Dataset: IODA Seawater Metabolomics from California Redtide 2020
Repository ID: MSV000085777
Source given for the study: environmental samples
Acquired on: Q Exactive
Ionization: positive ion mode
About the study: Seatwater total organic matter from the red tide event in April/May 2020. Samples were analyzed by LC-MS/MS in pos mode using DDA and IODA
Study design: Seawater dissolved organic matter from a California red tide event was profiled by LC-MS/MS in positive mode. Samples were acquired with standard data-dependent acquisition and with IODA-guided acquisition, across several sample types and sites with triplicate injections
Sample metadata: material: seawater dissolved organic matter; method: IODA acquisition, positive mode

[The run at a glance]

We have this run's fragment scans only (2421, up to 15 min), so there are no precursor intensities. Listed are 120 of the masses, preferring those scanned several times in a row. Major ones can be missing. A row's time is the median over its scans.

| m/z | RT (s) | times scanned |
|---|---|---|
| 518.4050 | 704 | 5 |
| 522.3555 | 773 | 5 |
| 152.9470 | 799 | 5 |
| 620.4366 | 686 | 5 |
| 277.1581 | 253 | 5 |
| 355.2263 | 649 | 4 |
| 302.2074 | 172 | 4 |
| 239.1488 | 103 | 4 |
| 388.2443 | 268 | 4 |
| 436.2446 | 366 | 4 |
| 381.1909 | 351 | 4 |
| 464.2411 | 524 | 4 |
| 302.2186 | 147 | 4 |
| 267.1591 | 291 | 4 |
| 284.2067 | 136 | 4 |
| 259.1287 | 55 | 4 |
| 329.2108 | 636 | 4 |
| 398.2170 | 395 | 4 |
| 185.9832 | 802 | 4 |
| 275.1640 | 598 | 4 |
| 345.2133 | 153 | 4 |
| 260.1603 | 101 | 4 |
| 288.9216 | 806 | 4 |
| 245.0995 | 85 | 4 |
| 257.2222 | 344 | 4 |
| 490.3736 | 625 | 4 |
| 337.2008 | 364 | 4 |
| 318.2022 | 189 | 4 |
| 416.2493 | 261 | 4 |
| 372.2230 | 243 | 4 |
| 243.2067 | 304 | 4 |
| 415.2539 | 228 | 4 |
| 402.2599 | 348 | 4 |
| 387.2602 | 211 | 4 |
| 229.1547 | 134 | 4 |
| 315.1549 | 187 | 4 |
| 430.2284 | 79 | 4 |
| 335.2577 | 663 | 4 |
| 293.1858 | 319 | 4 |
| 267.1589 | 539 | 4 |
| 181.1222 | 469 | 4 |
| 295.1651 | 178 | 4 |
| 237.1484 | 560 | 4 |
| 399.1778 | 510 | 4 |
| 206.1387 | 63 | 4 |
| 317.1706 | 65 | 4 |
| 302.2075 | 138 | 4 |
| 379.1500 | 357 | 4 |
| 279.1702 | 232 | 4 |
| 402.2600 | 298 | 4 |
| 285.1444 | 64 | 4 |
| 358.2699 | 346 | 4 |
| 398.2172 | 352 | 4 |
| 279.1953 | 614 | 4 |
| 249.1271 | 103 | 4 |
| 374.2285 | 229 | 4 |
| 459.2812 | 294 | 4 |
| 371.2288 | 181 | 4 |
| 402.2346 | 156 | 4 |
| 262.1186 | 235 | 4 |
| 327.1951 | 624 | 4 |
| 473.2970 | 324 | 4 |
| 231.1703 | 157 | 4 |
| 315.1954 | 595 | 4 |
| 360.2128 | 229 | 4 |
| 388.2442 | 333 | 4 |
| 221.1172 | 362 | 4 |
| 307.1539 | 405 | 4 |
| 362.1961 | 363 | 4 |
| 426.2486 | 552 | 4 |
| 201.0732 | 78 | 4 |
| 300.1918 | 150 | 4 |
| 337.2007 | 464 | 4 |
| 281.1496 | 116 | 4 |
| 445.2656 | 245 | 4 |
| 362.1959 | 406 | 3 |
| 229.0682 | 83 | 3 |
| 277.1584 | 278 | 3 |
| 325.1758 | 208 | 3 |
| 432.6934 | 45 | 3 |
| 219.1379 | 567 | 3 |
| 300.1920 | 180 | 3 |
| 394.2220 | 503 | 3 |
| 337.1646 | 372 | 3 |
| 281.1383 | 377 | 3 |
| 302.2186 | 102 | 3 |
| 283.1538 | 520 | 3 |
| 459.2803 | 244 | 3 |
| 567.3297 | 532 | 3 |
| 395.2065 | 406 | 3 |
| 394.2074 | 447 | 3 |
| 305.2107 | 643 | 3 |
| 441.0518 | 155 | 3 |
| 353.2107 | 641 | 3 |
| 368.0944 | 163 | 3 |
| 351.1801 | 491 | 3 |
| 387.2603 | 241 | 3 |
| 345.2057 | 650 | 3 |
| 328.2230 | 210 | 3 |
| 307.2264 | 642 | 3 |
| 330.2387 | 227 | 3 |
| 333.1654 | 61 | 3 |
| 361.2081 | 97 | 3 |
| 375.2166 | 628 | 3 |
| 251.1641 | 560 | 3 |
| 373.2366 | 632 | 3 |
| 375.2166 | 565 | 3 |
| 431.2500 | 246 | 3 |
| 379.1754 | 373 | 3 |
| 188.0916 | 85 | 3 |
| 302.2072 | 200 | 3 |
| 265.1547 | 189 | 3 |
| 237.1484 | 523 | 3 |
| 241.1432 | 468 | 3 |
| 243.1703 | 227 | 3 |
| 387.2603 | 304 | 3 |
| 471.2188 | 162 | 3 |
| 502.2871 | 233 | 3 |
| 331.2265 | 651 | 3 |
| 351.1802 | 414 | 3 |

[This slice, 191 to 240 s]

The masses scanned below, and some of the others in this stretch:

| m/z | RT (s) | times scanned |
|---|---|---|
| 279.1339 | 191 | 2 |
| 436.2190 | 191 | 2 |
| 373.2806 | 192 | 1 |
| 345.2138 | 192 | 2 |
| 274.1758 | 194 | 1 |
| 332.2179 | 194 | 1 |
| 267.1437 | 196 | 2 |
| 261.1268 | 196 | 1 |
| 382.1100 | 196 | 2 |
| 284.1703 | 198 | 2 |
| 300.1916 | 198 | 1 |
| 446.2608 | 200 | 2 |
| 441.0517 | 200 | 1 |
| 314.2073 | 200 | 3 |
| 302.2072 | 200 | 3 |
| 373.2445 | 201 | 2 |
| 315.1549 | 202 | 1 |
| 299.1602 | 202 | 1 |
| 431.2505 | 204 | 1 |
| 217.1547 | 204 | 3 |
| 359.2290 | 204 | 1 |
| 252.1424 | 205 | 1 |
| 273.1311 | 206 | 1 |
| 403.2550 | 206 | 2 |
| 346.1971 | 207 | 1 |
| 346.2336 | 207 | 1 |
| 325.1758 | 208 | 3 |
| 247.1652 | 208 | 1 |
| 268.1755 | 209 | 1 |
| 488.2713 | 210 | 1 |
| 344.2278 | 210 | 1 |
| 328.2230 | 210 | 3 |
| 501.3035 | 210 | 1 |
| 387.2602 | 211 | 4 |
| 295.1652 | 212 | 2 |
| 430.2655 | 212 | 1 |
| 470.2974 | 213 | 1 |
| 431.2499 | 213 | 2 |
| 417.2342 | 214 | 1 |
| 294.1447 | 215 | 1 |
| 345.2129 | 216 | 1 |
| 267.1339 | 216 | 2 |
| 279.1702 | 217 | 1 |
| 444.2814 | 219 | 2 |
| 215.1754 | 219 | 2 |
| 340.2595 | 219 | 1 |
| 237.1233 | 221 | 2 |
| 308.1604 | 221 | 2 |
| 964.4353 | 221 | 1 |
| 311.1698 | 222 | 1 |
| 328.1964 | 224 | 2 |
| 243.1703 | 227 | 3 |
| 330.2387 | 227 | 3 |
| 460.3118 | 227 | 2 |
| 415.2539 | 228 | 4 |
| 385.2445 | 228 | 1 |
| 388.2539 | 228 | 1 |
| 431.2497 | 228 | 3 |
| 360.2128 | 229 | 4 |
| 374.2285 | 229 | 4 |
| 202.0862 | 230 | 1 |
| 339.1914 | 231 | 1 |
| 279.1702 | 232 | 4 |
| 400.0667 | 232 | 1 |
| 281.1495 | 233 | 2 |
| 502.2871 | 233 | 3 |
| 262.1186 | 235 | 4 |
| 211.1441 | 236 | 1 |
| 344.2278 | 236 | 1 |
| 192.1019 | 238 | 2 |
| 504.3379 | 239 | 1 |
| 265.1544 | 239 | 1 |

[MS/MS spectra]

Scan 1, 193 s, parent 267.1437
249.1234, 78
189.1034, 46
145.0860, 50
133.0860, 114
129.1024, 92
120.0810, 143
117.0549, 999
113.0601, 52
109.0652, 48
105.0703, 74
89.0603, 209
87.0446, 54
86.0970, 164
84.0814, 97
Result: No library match. Formula: undetermined. Low-mass fragments fit 129.1024 C6H13N2O+, 120.0810 C8H10N+, 117.0549 C5H9O3+, 113.0601 C6H9O2+, 105.0703 C8H9+.

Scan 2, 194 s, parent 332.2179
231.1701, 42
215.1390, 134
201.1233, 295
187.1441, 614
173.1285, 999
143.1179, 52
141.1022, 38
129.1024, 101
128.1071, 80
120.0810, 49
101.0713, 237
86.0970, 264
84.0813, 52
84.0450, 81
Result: C15H30N3O5+; most likely C15H29N3O5 as [M+H]+. No structure assigned. Estimated probability 0.95.
Peaks: 84.0450 C4H6NO+; 84.0813 C5H10N+; 86.0970 C5H12N+; 101.0713 C4H9N2O+; 120.0810 C8H10N+; 128.1071 C7H14NO+; 129.1024 C6H13N2O+; 143.1179 C7H15N2O+; 173.1285 C8H17N2O2+; 187.1441 C9H19N2O2+; 201.1233 C9H17N2O3+; 215.1390 C10H19N2O3+; 231.1701 C11H23N2O3+
Candidates for C15H29N3O5 [M+H]+, with the chance of each: Thr-Val-Leu, CC(C)CC(NC(=O)C(NC(=O)C(N)C(C)O)C(C)C)C(=O)O, p=20%; Thr-Val-Ile, CCC(C)C(NC(=O)C(NC(=O)C(N)C(C)O)C(C)C)C(=O)O, p=14%; something else, p=66%

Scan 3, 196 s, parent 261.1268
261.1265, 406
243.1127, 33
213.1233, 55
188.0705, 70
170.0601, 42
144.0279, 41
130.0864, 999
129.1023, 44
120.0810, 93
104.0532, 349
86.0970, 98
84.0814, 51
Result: C11H21N2O3S+; most likely C11H20N2O3S as [M+H]+. No structure assigned. Estimated probability 0.88. Likely class: Carboxylic acids and derivatives.
Peaks: 84.0814 C5H10N+; 86.0970 C5H12N+; 104.0532 C4H10NS+; 120.0810 C8H10N+; 129.1023 C6H13N2O+; 130.0864 C6H12NO2+; 213.1233 C10H17N2O3+ (loss of CH4S); 261.1265 C11H21N2O3S+ precursor

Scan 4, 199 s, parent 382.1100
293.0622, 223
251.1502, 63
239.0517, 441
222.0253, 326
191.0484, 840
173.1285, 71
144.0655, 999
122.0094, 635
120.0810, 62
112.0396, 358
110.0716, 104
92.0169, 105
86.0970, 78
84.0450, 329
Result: C13H24N3O6S2+; most likely C13H23N3O6S2 as [M+H]+. No structure assigned. Estimated probability 0.97. Likely class: Carboxylic acids and derivatives.
Peaks: 84.0450 C4H6NO+; 86.0970 C5H12N+; 92.0169 C2H6NOS+; 110.0716 C5H8N3+; 112.0396 C5H6NO2+; 120.0810 C8H10N+; 144.0655 C6H10NO3+; 173.1285 C8H17N2O2+; 191.0484 C6H11N2O3S+; 222.0253 C7H12NO3S2+; 239.0517 C7H15N2O3S2+; 293.0622 C10H17N2O4S2+ (loss of C3H7NO2)

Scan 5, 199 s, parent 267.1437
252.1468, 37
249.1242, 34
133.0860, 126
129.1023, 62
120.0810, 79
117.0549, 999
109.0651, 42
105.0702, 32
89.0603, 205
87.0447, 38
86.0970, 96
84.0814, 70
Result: C11H23O7+; most likely C11H22O7 as [M+H]+. No structure assigned. Estimated probability 0.95. Likely class: Carboxylic acids and derivatives.
Peaks: 89.0603 C4H9O2+; 109.0651 C7H9O+; 117.0549 C5H9O3+
Candidates for C11H22O7 [M+H]+, with the chance of each: COC(=O)COCCOCCOCCOCCO, p=22%; something else, p=78%

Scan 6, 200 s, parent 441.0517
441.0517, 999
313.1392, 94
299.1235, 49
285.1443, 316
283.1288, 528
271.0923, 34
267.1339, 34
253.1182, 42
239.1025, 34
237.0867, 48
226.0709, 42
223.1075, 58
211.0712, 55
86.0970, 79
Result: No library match. Formula: undetermined.

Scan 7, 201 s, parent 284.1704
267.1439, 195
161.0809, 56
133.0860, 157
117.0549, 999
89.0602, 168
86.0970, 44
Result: Elutes with scan 5, and together they fit one molecule, C11H22O7, as [M+H]+ there and [M+NH4]+ here. Tentatively COC(=O)COCCOCCOCCOCCO (C11H22O7, [M+NH4]+). Estimated probability 0.69. Likely class: Carboxylic acids and derivatives.
Peaks: 89.0602 C4H9O2+; 117.0549 C5H9O3+; 267.1439 C11H23O7+ (loss of NH3)
Candidates for C11H22O7 [M+NH4]+, with the chance of each: COC(=O)COCCOCCOCCOCCO, p=69%; something else, p=31%

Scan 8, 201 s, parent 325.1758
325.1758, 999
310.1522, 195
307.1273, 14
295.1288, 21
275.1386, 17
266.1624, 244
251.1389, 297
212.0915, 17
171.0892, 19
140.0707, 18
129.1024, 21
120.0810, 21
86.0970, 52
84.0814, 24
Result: C16H25N2O5+; most likely C16H24N2O5 as [M+H]+. No structure assigned. This scan alone may not settle the call. Estimated probability 0.73.
Peaks: 84.0814 C5H10N+; 86.0970 C5H12N+; 120.0810 C8H10N+; 129.1024 C6H13N2O+; 140.0707 C7H10NO2+; 212.0915 C10H14NO4+; 251.1389 C13H19N2O3+ (loss of C3H6O2); 266.1624 C14H22N2O3+•; 275.1386 C15H19N2O3+; 295.1288 C14H19N2O5+ (loss of C2H6); 310.1522 C15H22N2O5+•; 325.1758 C16H25N2O5+ precursor
Candidates for C16H24N2O5 [M+H]+, with the chance of each: COC1=C(NC2=CCCCC2)CC(O)(CO)CC1=NCC(=O)O (in silico), p=11%; something else, p=89%

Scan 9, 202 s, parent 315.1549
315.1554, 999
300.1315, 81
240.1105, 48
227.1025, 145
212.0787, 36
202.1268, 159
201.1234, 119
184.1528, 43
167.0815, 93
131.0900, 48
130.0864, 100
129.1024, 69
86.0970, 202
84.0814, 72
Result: Tentative composition C14H23N2O6+. The call may need more than this one scan. Estimated probability 0.60.
Peaks: 84.0814 C5H10N+; 86.0970 C5H12N+; 129.1024 C6H13N2O+; 130.0864 C6H12NO2+; 167.0815 C8H11N2O2+; 201.1234 C9H17N2O3+; 212.0787 C9H12N2O4+•; 227.1025 C10H15N2O4+ (loss of C4H8O2); 240.1105 C11H16N2O4+•; 300.1315 C13H20N2O6+•; 315.1554 C14H23N2O6+ precursor
Candidates for C14H22N2O6 [M+H]+, with the chance of each: CC(C)C(NC(=O)C1CCCN1C(=O)CCC(=O)O)C(=O)O (in silico), p=11%; something else, p=89%

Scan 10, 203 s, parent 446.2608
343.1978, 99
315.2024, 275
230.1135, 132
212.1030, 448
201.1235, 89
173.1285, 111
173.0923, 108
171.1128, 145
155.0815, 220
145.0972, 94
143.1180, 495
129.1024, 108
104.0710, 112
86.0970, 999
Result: Tentative composition C19H36N5O7+. The call may need more than this one scan. Estimated probability 0.57.
Peaks: 86.0970 C5H12N+; 104.0710 C4H10NO2+; 129.1024 C6H13N2O+; 143.1180 C7H15N2O+; 155.0815 C7H11N2O2+; 171.1128 C8H15N2O2+; 173.0923 C7H13N2O3+; 173.1285 C8H17N2O2+; 201.1235 C9H17N2O3+; 212.1030 C9H14N3O3+; 230.1135 C9H16N3O4+; 315.2024 C14H27N4O4+; 343.1978 C15H27N4O5+

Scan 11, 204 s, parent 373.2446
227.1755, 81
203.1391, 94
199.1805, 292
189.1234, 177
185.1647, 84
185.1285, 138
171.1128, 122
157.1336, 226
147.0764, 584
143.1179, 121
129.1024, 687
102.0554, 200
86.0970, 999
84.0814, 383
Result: C17H33N4O5+; most likely C17H32N4O5 as [M+H]+. No structure assigned. Estimated probability 0.87.
Peaks: 84.0814 C5H10N+; 86.0970 C5H12N+; 102.0554 C4H8NO2+; 129.1024 C6H13N2O+; 143.1179 C7H15N2O+; 147.0764 C5H11N2O3+; 157.1336 C8H17N2O+; 171.1128 C8H15N2O2+; 185.1285 C9H17N2O2+; 185.1647 C10H21N2O+; 189.1234 C8H17N2O3+; 199.1805 C11H23N2O+; 203.1391 C9H19N2O3+; 227.1755 C12H23N2O2+

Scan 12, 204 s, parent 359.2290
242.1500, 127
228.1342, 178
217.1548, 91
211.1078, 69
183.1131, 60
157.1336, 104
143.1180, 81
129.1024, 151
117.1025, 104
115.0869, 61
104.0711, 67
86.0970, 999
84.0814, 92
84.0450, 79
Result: C16H31N4O5+; most likely C16H30N4O5 as [M+H]+. No structure assigned. Estimated probability 0.87.
Peaks: 84.0450 C4H6NO+; 84.0814 C5H10N+; 86.0970 C5H12N+; 104.0711 C4H10NO2+; 115.0869 C5H11N2O+; 117.1025 C5H13N2O+; 129.1024 C6H13N2O+; 143.1180 C7H15N2O+; 157.1336 C8H17N2O+; 183.1131 C9H15N2O2+; 211.1078 C10H15N2O3+; 217.1548 C10H21N2O3+; 228.1342 C10H18N3O3+; 242.1500 C11H20N3O3+

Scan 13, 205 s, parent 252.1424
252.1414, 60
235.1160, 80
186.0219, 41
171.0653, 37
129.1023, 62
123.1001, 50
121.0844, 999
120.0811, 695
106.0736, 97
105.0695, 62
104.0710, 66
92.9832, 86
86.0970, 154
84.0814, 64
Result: Tentative composition C13H19N2O3+. What was isolated is the M+1 isotope of that ion.

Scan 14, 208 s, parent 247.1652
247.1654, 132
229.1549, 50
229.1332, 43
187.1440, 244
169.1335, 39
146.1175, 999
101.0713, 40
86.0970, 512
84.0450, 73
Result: C11H23N2O4+; most likely C11H22N2O4 as [M+H]+. No structure assigned. Estimated probability 0.99. Likely class: Carboxylic acids and derivatives.
Peaks: 84.0450 C4H6NO+; 86.0970 C5H12N+; 146.1175 C7H16NO2+; 187.1440 C9H19N2O2+ (loss of C2H4O2); 229.1549 C11H21N2O3+ (loss of H2O); 247.1654 C11H23N2O4+ precursor
Candidates for C11H22N2O4 [M+H]+, with the chance of each: CCC(C)C(NC(=O)C(N)C(C)O)C(=O)OC (in silico), p=7%; COC(=O)C(CC(C)C)NC(=O)C(N)C(C)O (in silico), p=6%; something else, p=87%

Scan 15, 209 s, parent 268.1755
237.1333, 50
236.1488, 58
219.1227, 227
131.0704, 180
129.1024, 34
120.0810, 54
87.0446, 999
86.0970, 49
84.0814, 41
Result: C11H26NO6+; most likely C11H22O6 as [M+NH4]+. No structure assigned. Estimated probability 0.96.
Peaks: 87.0446 C4H7O2+; 131.0704 C6H11O3+; 219.1227 C10H19O5+; 236.1488 C10H22NO5+ (loss of CH4O); 237.1333 C10H21O6+ (loss of CH5N)
Candidates for C11H22O6 [M+NH4]+, with the chance of each: methyl 3-[2-[2-(2-methoxyethoxy)ethoxy]ethoxy]propanoate, COCCOCCOCCOCCC(=O)OC, p=12%; something else, p=88%

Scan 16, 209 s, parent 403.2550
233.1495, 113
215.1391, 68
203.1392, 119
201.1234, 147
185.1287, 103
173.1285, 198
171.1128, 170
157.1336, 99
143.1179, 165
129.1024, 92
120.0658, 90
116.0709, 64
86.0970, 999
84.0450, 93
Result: Tentative composition C18H35N4O6+. Estimated probability 0.60.
Peaks: 84.0450 C4H6NO+; 86.0970 C5H12N+; 116.0709 C5H10NO2+; 120.0658 C4H10NO3+; 129.1024 C6H13N2O+; 143.1179 C7H15N2O+; 157.1336 C8H17N2O+; 171.1128 C8H15N2O2+; 173.1285 C8H17N2O2+; 185.1287 C9H17N2O2+; 201.1234 C9H17N2O3+; 203.1392 C9H19N2O3+; 215.1391 C10H19N2O3+; 233.1495 C10H21N2O4+

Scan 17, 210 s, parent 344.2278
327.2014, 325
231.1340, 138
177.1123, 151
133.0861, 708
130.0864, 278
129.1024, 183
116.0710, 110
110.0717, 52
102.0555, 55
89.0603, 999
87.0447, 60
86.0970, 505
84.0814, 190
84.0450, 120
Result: Tentative composition C14H34NO8+. Estimated probability 0.57.
Peaks: 87.0447 C4H7O2+; 89.0603 C4H9O2+; 177.1123 C8H17O4+; 327.2014 C14H31O8+ (loss of NH3)

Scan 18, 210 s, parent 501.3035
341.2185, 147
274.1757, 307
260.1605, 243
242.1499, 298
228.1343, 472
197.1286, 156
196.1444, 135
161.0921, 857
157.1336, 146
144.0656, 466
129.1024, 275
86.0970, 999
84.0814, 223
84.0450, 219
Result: C22H41N6O7+; most likely C22H40N6O7 as [M+H]+. No structure assigned. Estimated probability 0.72.
Peaks: 84.0450 C4H6NO+; 84.0814 C5H10N+; 86.0970 C5H12N+; 129.1024 C6H13N2O+; 144.0656 C6H10NO3+; 157.1336 C8H17N2O+; 161.0921 C6H13N2O3+; 196.1444 C10H18N3O+; 197.1286 C10H17N2O2+; 228.1343 C10H18N3O3+; 242.1499 C11H20N3O3+; 260.1605 C11H22N3O4+; 274.1757 C12H24N3O4+; 341.2185 C16H29N4O4+

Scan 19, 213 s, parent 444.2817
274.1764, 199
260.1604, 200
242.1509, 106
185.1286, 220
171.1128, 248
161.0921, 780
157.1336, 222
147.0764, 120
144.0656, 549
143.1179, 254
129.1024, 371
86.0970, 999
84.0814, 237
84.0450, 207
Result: Tentative composition C20H38N5O6+. Estimated probability 0.65.
Peaks: 84.0450 C4H6NO+; 84.0814 C5H10N+; 86.0970 C5H12N+; 129.1024 C6H13N2O+; 143.1179 C7H15N2O+; 144.0656 C6H10NO3+; 147.0764 C5H11N2O3+; 157.1336 C8H17N2O+; 161.0921 C6H13N2O3+; 171.1128 C8H15N2O2+; 185.1286 C9H17N2O2+; 242.1509 C11H20N3O3+; 260.1604 C11H22N3O4+; 274.1764 C12H24N3O4+

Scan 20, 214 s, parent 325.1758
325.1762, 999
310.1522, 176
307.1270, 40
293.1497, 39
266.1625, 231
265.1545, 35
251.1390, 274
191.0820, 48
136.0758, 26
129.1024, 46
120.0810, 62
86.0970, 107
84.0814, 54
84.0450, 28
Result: C16H25N2O5+; most likely C16H24N2O5 as [M+H]+. No structure assigned. This scan alone may not settle the call. Estimated probability 0.73.
Peaks: 84.0450 C4H6NO+; 84.0814 C5H10N+; 86.0970 C5H12N+; 120.0810 C8H10N+; 129.1024 C6H13N2O+; 136.0758 C8H10NO+; 191.0820 C10H11N2O2+; 251.1390 C13H19N2O3+ (loss of C3H6O2); 265.1545 C14H21N2O3+ (loss of C2H4O2); 266.1625 C14H22N2O3+•; 293.1497 C15H21N2O4+ (loss of CH4O); 310.1522 C15H22N2O5+•; 325.1762 C16H25N2O5+ precursor
Candidates for C16H24N2O5 [M+H]+, with the chance of each: COC1=C(NC2=CCCCC2)CC(O)(CO)CC1=NCC(=O)O (in silico), p=11%; something else, p=89%

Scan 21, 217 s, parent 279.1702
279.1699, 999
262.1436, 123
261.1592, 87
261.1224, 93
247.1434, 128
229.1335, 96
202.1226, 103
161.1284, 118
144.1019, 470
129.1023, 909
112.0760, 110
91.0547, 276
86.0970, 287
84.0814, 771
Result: C15H23N2O3+; most likely C15H22N2O3 as [M+H]+. No structure assigned. Estimated probability 0.86. Likely class: Carboxylic acids and derivatives.
Peaks: 84.0814 C5H10N+; 86.0970 C5H12N+; 91.0547 C7H7+; 112.0760 C6H10NO+; 129.1023 C6H13N2O+; 144.1019 C7H14NO2+; 161.1284 C7H17N2O2+; 202.1226 C13H16NO+ (loss of C2H7NO2); 229.1335 C14H17N2O+; 247.1434 C14H19N2O2+ (loss of CH4O); 261.1592 C15H21N2O2+ (loss of H2O); 262.1436 C15H20NO3+ (loss of NH3); 279.1699 C15H23N2O3+ precursor

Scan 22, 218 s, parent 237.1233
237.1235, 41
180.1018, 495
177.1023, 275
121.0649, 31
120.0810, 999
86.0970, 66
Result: Likely methyl (2S)-2-[(2-aminoacetyl)amino]-3-phenylpropanoate, COC(=O)C(Cc1ccccc1)NC(=O)CN or a close isomer (C12H16N2O3, [M+H]+). Estimated probability 0.75. Likely class: Carboxylic acids and derivatives.
Peaks: 86.0970 C5H12N+; 120.0810 C8H10N+; 177.1023 C10H13N2O+ (loss of C2H4O2); 180.1018 C10H14NO2+ (loss of C2H3NO); 237.1235 C12H17N2O3+ precursor

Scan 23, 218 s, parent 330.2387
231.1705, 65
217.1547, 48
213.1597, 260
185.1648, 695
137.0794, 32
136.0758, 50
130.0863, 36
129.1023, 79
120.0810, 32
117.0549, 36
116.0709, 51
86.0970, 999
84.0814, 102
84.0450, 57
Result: [M+H]+ of C16H31N3O4; a weak lead is Ile-Val-Val, CCC(C)C(N)C(=O)NC(C(=O)NC(C(=O)O)C(C)C)C(C)C or something close to it. Estimated probability 0.52. Likely class: Polypeptides.
Peaks: 84.0450 C4H6NO+; 84.0814 C5H10N+; 86.0970 C5H12N+; 116.0709 C5H10NO2+; 129.1023 C6H13N2O+; 136.0758 C8H10NO+; 185.1648 C10H21N2O+; 213.1597 C11H21N2O2+; 217.1547 C10H21N2O3+; 231.1705 C11H23N2O3+ (loss of C5H9NO)
Candidates for C16H31N3O4 [M+H]+, with the chance of each: Ile-Val-Val, CCC(C)C(N)C(=O)NC(C(=O)NC(C(=O)O)C(C)C)C(C)C, p=22%; Leu-Val-Val, CC(C)CC(N)C(=O)NC(C(=O)NC(C(=O)O)C(C)C)C(C)C, p=19%; Val-Leu-Val, CC(C)CC(NC(=O)C(N)C(C)C)C(=O)NC(C(=O)O)C(C)C, p=3%; something else, p=56%

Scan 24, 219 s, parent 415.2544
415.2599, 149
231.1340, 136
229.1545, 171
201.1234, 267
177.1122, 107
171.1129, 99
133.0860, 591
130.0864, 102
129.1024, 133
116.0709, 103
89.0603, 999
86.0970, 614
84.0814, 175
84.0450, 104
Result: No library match. Formula: undetermined. Low-mass fragments fit 171.1129 C8H15N2O2+, 130.0864 C6H12NO2+, 129.1024 C6H13N2O+, 116.0709 C5H10NO2+.

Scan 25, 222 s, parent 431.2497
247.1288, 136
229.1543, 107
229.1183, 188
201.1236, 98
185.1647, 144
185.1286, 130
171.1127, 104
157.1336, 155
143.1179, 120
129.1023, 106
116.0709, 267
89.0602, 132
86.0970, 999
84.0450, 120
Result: C19H35N4O7+; most likely C19H34N4O7 as [M+H]+. No structure assigned. Estimated probability 0.84.
Peaks: 84.0450 C4H6NO+; 86.0970 C5H12N+; 89.0602 C4H9O2+; 116.0709 C5H10NO2+; 129.1023 C6H13N2O+; 143.1179 C7H15N2O+; 157.1336 C8H17N2O+; 171.1127 C8H15N2O2+; 185.1286 C9H17N2O2+; 185.1647 C10H21N2O+; 201.1236 C9H17N2O3+; 229.1183 C10H17N2O4+; 229.1543 C11H21N2O3+; 247.1288 C10H19N2O5+

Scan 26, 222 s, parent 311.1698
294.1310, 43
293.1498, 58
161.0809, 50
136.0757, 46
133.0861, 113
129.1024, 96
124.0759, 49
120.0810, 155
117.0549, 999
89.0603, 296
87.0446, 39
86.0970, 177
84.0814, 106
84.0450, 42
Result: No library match. Formula: undetermined. Low-mass fragments fit 129.1024 C6H13N2O+, 120.0810 C8H10N+, 117.0549 C5H9O3+.

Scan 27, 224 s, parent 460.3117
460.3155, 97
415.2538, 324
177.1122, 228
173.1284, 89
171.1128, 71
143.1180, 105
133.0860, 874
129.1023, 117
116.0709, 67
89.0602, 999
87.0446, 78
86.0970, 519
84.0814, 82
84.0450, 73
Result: Tentative composition C20H46NO10+. Estimated probability 0.65.
Peaks: 87.0446 C4H7O2+; 89.0602 C4H9O2+; 177.1122 C8H17O4+; 415.2538 C18H39O10+ (loss of C2H7N); 460.3155 C20H46NO10+ precursor

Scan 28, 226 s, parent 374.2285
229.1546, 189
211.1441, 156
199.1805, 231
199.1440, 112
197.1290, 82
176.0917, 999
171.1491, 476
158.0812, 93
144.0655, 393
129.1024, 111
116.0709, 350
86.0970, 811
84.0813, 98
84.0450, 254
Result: C17H32N3O6+; most likely C17H31N3O6 as [M+H]+. No structure assigned. Estimated probability 0.99.
Peaks: 84.0450 C4H6NO+; 84.0813 C5H10N+; 86.0970 C5H12N+; 116.0709 C5H10NO2+; 129.1024 C6H13N2O+; 144.0655 C6H10NO3+; 158.0812 C7H12NO3+; 171.1491 C9H19N2O+; 176.0917 C7H14NO4+; 197.1290 C10H17N2O2+; 199.1440 C10H19N2O2+; 199.1805 C11H23N2O+; 211.1441 C11H19N2O2+; 229.1546 C11H21N2O3+

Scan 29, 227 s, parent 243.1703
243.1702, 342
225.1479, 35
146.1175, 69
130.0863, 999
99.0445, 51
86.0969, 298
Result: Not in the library, but it fragments like Leucylproline (CC(C)CC(N)C(=O)N1CCCC1C(=O)O) offset by +14.0157 = +CH2. Ion C12H23N2O3+, neutral C12H22N2O3. The link is tentative.
Peaks: 86.0969 C5H12N+; 130.0863 C6H12NO2+; 146.1175 C7H16NO2+ (loss of C5H7NO); 243.1702 C12H23N2O3+ precursor

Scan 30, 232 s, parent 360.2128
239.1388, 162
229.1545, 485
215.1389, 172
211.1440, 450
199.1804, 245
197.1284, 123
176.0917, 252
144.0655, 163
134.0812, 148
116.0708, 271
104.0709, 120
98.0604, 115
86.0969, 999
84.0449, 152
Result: C16H30N3O6+; most likely C16H29N3O6 as [M+H]+. No structure assigned. Estimated probability 0.95.
Peaks: 84.0449 C4H6NO+; 86.0969 C5H12N+; 98.0604 C5H8NO+; 104.0709 C4H10NO2+; 116.0708 C5H10NO2+; 134.0812 C5H12NO3+; 144.0655 C6H10NO3+; 176.0917 C7H14NO4+; 197.1284 C10H17N2O2+; 199.1804 C11H23N2O+; 211.1440 C11H19N2O2+; 215.1389 C10H19N2O3+; 229.1545 C11H21N2O3+; 239.1388 C12H19N2O3+

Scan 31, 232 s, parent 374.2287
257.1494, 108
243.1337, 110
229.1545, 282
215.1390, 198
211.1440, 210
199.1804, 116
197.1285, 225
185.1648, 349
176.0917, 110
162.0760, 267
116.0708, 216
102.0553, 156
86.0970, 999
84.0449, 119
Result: C17H32N3O6+; most likely C17H31N3O6 as [M+H]+. No structure assigned. Estimated probability 0.99.
Peaks: 84.0449 C4H6NO+; 86.0970 C5H12N+; 102.0553 C4H8NO2+; 116.0708 C5H10NO2+; 162.0760 C6H12NO4+; 176.0917 C7H14NO4+; 185.1648 C10H21N2O+; 197.1285 C10H17N2O2+; 199.1804 C11H23N2O+; 211.1440 C11H19N2O2+; 215.1390 C10H19N2O3+; 229.1545 C11H21N2O3+; 243.1337 C11H19N2O4+; 257.1494 C12H21N2O4+

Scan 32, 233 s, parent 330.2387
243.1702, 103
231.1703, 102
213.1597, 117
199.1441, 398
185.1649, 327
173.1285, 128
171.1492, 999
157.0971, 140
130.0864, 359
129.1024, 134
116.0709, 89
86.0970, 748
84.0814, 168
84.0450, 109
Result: C16H32N3O4+; most likely C16H31N3O4 as [M+H]+. No structure assigned. Estimated probability 0.99.
Peaks: 84.0450 C4H6NO+; 84.0814 C5H10N+; 86.0970 C5H12N+; 116.0709 C5H10NO2+; 129.1024 C6H13N2O+; 130.0864 C6H12NO2+; 157.0971 C7H13N2O2+; 171.1492 C9H19N2O+; 173.1285 C8H17N2O2+; 185.1649 C10H21N2O+; 199.1441 C10H19N2O2+; 213.1597 C11H21N2O2+; 231.1703 C11H23N2O3+ (loss of C5H9NO); 243.1702 C12H23N2O3+ (loss of C4H9NO)

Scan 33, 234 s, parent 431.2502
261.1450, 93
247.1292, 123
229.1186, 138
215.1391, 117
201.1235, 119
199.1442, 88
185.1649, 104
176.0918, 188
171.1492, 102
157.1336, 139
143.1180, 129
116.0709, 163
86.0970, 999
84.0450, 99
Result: C19H35N4O7+; most likely C19H34N4O7 as [M+H]+. No structure assigned. Estimated probability 0.91.
Peaks: 84.0450 C4H6NO+; 86.0970 C5H12N+; 116.0709 C5H10NO2+; 143.1180 C7H15N2O+; 157.1336 C8H17N2O+; 171.1492 C9H19N2O+; 176.0918 C7H14NO4+; 185.1649 C10H21N2O+; 199.1442 C10H19N2O2+; 201.1235 C9H17N2O3+; 215.1391 C10H19N2O3+; 229.1186 C10H17N2O4+; 247.1292 C10H19N2O5+; 261.1450 C11H21N2O5+

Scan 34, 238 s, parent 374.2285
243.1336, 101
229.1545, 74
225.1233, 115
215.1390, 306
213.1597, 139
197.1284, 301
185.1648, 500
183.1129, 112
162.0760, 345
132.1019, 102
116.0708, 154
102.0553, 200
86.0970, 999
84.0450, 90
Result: C17H32N3O6+; most likely C17H31N3O6 as [M+H]+. No structure assigned. Estimated probability 1.00.
Peaks: 84.0450 C4H6NO+; 86.0970 C5H12N+; 102.0553 C4H8NO2+; 116.0708 C5H10NO2+; 132.1019 C6H14NO2+; 162.0760 C6H12NO4+; 183.1129 C9H15N2O2+; 185.1648 C10H21N2O+; 197.1284 C10H17N2O2+; 213.1597 C11H21N2O2+; 215.1390 C10H19N2O3+; 225.1233 C11H17N2O3+; 229.1545 C11H21N2O3+; 243.1336 C11H19N2O4+

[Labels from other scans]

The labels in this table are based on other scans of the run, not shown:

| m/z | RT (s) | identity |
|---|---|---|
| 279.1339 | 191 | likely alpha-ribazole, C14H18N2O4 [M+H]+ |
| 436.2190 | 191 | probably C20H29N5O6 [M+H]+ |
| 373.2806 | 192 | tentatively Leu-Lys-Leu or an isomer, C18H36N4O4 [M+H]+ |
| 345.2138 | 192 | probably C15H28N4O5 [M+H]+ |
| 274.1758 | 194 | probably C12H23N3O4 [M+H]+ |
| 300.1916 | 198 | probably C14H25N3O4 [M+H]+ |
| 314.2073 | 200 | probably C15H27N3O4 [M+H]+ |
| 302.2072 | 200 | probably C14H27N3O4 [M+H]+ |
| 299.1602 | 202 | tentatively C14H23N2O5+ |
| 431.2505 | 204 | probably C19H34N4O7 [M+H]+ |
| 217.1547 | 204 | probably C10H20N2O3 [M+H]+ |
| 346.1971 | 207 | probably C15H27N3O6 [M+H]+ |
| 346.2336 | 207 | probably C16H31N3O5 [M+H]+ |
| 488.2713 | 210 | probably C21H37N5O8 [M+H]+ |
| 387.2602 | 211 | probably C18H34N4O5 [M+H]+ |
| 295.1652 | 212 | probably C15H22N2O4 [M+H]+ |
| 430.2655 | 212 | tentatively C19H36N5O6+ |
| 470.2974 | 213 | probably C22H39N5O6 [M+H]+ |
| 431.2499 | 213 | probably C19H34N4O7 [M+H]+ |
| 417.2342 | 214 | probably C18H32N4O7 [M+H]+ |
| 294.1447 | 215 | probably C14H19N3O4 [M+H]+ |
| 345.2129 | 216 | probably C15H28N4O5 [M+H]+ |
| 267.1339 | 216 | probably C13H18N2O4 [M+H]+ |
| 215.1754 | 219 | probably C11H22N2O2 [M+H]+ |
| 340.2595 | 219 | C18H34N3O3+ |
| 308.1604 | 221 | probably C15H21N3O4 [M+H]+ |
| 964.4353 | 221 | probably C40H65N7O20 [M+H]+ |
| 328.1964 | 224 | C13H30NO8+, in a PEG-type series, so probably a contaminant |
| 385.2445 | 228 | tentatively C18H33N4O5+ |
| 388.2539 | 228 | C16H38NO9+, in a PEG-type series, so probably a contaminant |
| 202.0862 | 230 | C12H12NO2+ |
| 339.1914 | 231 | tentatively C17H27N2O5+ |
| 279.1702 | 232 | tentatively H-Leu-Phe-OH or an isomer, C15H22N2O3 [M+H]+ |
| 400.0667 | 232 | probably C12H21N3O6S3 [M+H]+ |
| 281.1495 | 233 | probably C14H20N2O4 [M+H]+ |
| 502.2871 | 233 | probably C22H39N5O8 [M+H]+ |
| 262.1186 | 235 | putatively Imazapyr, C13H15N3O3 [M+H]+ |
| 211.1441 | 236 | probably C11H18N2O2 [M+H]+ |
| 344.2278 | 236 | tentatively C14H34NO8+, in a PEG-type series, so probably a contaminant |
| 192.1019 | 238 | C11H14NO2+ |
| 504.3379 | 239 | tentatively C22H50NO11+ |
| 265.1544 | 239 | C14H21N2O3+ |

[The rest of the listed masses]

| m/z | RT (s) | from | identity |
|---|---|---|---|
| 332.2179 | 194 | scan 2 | probably C15H29N3O5 [M+H]+ |
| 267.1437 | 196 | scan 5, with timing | probably [M+H]+ of the molecule that gives 284.1703 (tentatively COC(=O)COCCOCCOCCOCCO), usually a lab contaminant |
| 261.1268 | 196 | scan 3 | probably C11H20N2O3S [M+H]+ |
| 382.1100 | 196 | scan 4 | probably C13H23N3O6S2 [M+H]+ |
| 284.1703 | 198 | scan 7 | tentatively COC(=O)COCCOCCOCCOCCO, C11H22O7 [M+NH4]+, usually a lab contaminant |
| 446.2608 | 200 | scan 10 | tentatively C19H36N5O7+ |
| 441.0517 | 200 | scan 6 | unlabelled |
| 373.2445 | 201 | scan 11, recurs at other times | probably C17H32N4O5 [M+H]+ (perhaps background, or a peak's tail) |
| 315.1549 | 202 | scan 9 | tentatively C14H23N2O6+ |
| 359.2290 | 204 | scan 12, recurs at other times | probably C16H30N4O5 [M+H]+ (perhaps background, or a peak's tail) |
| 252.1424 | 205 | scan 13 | perhaps an isotope peak of C13H19N2O3+ |
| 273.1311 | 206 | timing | probably [M+Na]+ of the molecule that gives 268.1755 (C11H22O6) |
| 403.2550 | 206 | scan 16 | tentatively C18H35N4O6+ |
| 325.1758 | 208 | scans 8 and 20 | probably C16H24N2O5 [M+H]+ |
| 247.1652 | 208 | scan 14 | probably C11H22N2O4 [M+H]+ |
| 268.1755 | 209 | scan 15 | probably C11H22O6 [M+NH4]+ |
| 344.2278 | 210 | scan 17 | tentatively C14H34NO8+, in a PEG-type series, so probably a contaminant |
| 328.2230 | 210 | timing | probably [M+H-H2O]+ of the molecule that gives 346.2336 (C16H31N3O5) |
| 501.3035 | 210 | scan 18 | probably C22H40N6O7 [M+H]+ |
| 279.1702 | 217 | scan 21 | probably C15H22N2O3 [M+H]+ |
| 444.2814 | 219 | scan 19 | tentatively C20H38N5O6+ |
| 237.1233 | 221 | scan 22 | likely methyl (2S)-2-[(2-aminoacetyl)amino]-3-phenylpropanoate or an isomer, C12H16N2O3 [M+H]+ |
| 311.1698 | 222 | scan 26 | unlabelled |
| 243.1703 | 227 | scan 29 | C12H23N2O3+ |
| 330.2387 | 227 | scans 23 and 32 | tentatively Ile-Val-Val or an isomer, C16H31N3O4 [M+H]+ |
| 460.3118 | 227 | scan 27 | tentatively C20H46NO10+ |
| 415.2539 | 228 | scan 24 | unlabelled |
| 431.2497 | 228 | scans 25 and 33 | probably C19H34N4O7 [M+H]+ |
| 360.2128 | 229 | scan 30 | probably C16H29N3O6 [M+H]+ |
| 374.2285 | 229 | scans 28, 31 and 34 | probably C17H31N3O6 [M+H]+ |

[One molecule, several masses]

- At 198 s, 2 masses probably come from one molecule, tentatively COC(=O)COCCOCCOCCOCCO (C11H22O7), usually a lab contaminant: 284.1703 [M+NH4]+ and 267.1437 [M+H]+.
- At 207 s, 2 masses probably come from one molecule, C16H31N3O5: 346.2336 [M+H]+ and 328.2230 [M+H-H2O]+.
- At 209 s, 2 masses probably come from one molecule, C11H22O6: 268.1755 [M+NH4]+ and 273.1311 [M+Na]+.